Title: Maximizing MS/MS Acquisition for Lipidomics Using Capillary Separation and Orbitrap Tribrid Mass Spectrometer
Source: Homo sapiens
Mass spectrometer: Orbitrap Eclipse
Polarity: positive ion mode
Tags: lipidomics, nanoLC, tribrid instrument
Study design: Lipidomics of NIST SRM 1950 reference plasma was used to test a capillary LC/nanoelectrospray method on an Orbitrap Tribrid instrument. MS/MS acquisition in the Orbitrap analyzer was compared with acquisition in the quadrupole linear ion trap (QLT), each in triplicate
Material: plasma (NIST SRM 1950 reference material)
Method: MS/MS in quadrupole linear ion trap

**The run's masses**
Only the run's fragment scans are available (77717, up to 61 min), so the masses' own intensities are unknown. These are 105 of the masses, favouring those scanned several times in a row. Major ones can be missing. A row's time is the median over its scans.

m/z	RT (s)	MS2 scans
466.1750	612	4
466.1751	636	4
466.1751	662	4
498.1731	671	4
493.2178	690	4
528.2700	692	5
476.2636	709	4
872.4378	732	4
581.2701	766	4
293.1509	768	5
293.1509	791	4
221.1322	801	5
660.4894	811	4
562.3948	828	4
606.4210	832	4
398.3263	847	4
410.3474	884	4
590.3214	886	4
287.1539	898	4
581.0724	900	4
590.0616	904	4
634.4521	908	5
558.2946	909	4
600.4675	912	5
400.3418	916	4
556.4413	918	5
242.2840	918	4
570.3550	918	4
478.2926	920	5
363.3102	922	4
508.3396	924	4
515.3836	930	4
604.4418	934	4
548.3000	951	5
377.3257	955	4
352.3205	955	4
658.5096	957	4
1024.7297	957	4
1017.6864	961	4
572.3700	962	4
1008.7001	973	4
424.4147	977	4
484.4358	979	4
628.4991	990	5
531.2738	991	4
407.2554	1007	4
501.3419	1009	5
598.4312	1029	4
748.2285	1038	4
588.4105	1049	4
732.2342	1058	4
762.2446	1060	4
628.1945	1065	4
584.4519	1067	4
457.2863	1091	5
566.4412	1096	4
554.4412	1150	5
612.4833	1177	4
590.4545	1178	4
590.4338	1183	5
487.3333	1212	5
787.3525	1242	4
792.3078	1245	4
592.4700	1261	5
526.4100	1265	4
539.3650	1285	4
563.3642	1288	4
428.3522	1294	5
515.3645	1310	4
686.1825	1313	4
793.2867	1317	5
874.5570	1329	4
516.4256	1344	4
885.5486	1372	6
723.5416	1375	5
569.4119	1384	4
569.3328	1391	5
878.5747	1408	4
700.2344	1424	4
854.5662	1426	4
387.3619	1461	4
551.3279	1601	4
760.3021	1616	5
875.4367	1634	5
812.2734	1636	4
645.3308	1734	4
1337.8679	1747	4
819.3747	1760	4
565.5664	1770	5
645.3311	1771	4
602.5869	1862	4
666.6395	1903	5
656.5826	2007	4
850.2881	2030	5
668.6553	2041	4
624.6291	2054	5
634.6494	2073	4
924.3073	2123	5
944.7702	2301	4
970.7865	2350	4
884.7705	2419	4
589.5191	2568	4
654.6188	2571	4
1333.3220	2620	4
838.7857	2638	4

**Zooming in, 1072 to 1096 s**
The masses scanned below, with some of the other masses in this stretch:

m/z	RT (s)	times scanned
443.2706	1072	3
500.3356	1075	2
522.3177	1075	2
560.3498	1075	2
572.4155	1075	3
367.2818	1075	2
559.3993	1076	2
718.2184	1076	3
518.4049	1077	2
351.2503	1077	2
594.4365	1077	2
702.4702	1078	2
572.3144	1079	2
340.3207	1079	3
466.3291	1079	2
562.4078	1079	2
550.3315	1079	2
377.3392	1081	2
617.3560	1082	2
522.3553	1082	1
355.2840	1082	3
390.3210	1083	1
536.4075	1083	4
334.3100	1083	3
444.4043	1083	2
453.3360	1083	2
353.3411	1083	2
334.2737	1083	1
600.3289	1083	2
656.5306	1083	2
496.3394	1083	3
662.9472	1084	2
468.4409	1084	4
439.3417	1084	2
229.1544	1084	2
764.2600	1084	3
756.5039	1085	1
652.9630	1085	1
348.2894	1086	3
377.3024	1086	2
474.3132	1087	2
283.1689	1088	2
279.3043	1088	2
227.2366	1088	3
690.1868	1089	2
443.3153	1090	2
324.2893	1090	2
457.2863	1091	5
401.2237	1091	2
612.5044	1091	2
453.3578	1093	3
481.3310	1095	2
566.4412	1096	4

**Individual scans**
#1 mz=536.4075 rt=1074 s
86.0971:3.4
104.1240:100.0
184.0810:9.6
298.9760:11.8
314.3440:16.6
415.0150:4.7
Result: Tentative composition C28H59NO6P+. A better scan would help confirm this. Some main peaks are unassigned, so the spectrum may be mixed.

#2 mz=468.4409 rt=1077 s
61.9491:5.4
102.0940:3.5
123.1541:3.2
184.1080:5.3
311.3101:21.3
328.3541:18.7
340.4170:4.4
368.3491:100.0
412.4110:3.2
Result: Composition C29H58NO3+; not identified further. A better scan would help confirm this.

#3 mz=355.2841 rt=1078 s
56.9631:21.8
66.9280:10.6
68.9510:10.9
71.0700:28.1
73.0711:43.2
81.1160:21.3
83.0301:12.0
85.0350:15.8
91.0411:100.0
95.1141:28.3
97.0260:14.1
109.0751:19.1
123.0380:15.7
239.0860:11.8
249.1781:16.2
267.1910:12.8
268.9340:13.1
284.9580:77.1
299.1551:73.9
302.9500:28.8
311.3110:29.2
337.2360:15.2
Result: Composition C21H39O4+; not identified further. A better scan would help confirm this. Some main peaks are unassigned, so the spectrum may be mixed.

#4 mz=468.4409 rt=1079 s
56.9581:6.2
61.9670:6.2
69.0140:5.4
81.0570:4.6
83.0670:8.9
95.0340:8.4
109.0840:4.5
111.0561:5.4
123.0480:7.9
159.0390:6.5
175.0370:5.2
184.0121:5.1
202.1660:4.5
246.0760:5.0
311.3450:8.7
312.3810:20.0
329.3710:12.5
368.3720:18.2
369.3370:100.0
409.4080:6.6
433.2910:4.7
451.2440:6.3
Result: Composition C29H58NO3+; not identified further. A better scan would help confirm this.

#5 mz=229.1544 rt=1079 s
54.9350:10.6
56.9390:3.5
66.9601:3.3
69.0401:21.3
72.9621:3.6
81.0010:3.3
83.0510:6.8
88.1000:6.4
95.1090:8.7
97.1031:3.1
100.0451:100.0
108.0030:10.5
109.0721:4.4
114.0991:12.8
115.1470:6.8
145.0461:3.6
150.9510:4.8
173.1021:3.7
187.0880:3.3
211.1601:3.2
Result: Tentative composition C11H21N2O3+. A better scan would help confirm this. Some main peaks are unassigned, so the spectrum may be mixed.

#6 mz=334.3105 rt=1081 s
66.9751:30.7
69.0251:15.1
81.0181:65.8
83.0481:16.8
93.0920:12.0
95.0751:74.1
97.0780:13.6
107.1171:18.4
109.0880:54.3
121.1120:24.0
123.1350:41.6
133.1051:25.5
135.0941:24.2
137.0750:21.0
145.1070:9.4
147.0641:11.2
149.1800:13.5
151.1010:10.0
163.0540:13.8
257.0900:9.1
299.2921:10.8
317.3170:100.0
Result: Composition C22H40NO+; not identified further. A better scan would help confirm this.

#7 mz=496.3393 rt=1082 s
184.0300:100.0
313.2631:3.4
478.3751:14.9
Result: Tentative composition C24H51NO7P+. A better scan would help confirm this.

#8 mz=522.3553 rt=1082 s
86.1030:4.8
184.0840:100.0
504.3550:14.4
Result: Tentative composition C26H53NO7P+. A better scan would help confirm this. Some main peaks are unassigned, so the spectrum may be mixed.

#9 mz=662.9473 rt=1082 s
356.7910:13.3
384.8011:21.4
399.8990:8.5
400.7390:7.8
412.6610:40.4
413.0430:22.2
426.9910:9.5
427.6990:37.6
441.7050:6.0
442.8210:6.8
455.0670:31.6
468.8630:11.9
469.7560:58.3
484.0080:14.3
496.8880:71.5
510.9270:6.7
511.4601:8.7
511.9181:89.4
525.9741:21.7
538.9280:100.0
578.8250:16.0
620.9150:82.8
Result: Likely inorganic or metal-containing ion.

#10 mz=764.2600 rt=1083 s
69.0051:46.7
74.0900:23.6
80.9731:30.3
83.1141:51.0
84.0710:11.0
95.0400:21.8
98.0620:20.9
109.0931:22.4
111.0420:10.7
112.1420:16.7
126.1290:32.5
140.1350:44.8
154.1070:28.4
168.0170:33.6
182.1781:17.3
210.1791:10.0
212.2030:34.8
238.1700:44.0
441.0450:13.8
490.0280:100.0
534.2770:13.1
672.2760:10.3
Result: Unknown.

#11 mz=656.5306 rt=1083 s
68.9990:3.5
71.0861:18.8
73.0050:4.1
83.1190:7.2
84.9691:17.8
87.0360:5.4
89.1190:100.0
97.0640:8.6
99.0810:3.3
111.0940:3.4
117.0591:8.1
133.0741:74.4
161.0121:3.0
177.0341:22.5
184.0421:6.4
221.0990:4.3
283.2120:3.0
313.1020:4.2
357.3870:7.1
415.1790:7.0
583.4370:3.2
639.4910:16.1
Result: Composition C34H74NO10+; not identified further. A better scan would help confirm this.

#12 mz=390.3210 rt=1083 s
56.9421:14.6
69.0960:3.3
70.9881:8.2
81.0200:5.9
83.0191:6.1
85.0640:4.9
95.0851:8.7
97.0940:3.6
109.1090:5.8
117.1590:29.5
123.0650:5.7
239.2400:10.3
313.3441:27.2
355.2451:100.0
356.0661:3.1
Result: Unassigned.

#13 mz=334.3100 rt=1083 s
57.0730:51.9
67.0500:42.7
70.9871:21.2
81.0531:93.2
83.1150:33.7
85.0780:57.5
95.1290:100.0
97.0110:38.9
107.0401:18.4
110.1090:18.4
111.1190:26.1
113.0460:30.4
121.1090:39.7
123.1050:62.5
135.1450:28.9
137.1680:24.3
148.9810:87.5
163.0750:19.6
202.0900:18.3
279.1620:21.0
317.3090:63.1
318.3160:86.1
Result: Tentative composition C22H40NO+. A better scan would help confirm this. Some main peaks are unassigned, so the spectrum may be mixed.

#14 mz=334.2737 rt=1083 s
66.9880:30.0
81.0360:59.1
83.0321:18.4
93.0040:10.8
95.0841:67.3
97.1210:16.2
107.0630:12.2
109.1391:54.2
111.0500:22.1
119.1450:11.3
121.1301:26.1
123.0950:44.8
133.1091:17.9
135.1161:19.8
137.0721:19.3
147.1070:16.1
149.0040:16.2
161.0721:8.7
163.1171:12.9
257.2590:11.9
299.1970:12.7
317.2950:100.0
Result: Tentative composition C21H36NO2+.

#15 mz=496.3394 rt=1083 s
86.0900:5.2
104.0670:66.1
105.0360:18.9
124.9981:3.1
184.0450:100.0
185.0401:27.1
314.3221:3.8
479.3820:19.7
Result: Tentative composition C24H51NO7P+.

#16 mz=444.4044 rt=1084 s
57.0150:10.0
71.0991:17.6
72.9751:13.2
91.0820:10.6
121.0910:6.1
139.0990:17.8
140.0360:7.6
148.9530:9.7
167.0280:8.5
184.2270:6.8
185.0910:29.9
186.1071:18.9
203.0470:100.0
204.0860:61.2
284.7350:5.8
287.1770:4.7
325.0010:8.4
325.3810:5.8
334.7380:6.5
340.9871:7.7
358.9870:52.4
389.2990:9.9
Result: Composition C26H54NO4+; not identified further. A better scan would help confirm this. Some main peaks are unassigned, so the spectrum may be mixed.

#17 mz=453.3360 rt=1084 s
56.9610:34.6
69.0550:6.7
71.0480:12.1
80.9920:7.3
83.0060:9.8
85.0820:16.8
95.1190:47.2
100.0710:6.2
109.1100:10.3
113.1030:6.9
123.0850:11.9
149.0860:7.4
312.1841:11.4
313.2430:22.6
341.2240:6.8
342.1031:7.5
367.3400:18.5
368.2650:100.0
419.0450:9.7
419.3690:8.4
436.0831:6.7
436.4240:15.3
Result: Composition C30H45O3+; not identified further. A better scan would help confirm this. Some main peaks are unassigned, so the spectrum may be mixed.

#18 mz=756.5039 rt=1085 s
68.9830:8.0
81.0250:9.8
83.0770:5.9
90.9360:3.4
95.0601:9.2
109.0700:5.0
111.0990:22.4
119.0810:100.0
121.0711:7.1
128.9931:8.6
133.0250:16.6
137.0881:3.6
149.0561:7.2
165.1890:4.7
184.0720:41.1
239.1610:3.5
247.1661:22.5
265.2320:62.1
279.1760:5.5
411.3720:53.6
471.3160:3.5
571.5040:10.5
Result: Unknown.

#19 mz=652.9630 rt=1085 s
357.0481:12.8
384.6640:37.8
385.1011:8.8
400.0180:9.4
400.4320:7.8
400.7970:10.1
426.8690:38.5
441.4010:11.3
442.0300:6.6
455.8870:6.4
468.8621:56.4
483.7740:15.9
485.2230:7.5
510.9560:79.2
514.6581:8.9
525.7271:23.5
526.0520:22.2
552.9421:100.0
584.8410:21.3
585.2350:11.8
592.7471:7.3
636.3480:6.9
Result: Likely inorganic or metal-containing ion.

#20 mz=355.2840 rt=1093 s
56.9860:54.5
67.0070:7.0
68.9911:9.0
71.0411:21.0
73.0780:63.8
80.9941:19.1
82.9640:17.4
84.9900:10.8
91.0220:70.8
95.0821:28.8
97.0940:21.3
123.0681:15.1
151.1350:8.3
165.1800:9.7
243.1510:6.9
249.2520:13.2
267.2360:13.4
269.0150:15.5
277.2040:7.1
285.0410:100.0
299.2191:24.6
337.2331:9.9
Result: Composition C21H39O4+; not identified further. A better scan would help confirm this. Some main peaks are unassigned, so the spectrum may be mixed.

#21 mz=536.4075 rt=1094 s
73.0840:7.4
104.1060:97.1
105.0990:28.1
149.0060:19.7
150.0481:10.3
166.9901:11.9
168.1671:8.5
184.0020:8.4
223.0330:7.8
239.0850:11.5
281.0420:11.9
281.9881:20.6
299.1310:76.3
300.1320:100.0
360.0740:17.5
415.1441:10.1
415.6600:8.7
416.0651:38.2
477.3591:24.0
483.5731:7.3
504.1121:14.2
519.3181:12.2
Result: Tentative composition C28H59NO6P+. Some main peaks are unassigned, so the spectrum may be mixed.

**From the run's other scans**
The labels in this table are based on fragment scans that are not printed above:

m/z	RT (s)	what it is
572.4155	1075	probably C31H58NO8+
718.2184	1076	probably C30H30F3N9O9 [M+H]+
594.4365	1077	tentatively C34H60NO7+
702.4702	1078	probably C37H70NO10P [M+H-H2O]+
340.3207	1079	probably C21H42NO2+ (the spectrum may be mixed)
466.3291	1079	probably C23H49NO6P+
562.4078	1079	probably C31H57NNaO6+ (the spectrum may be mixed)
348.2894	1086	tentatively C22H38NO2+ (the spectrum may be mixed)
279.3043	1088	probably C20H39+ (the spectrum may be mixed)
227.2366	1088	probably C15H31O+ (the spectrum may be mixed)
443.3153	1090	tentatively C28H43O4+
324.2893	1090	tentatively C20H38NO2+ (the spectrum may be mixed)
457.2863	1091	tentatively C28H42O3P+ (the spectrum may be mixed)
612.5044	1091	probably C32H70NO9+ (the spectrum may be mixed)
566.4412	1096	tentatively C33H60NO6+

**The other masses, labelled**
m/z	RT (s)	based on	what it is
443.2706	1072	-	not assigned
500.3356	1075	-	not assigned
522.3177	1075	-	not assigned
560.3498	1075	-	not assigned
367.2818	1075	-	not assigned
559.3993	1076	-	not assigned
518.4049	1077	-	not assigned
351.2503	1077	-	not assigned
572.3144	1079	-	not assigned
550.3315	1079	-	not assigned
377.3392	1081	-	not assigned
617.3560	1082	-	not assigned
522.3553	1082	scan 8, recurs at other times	tentatively C26H53NO7P+ (the spectrum may be mixed) (perhaps background, or a peak's tail)
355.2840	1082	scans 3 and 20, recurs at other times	probably C21H39O4+ (the spectrum may be mixed) (perhaps background, or a peak's tail)
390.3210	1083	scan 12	not assigned
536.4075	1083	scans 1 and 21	tentatively C28H59NO6P+ (the spectrum may be mixed)
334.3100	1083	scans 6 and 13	probably C22H40NO+
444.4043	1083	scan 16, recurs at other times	probably C26H54NO4+ (the spectrum may be mixed) (perhaps background, or a peak's tail)
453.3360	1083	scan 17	probably C30H45O3+ (the spectrum may be mixed)
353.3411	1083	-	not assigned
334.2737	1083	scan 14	tentatively C21H36NO2+
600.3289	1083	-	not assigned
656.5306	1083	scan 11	probably C34H74NO10+
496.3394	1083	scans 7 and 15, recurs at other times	tentatively C24H51NO7P+ (perhaps background, or a peak's tail)
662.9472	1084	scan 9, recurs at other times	probably an inorganic or metal-containing ion (perhaps background, or a peak's tail)
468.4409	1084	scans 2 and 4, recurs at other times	probably C29H58NO3+ (perhaps background, or a peak's tail)
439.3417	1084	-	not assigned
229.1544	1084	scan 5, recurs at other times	tentatively C11H21N2O3+ (the spectrum may be mixed) (perhaps background, or a peak's tail)
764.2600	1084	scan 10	not assigned
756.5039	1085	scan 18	not assigned
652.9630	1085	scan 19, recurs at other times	probably an inorganic or metal-containing ion (perhaps background, or a peak's tail)
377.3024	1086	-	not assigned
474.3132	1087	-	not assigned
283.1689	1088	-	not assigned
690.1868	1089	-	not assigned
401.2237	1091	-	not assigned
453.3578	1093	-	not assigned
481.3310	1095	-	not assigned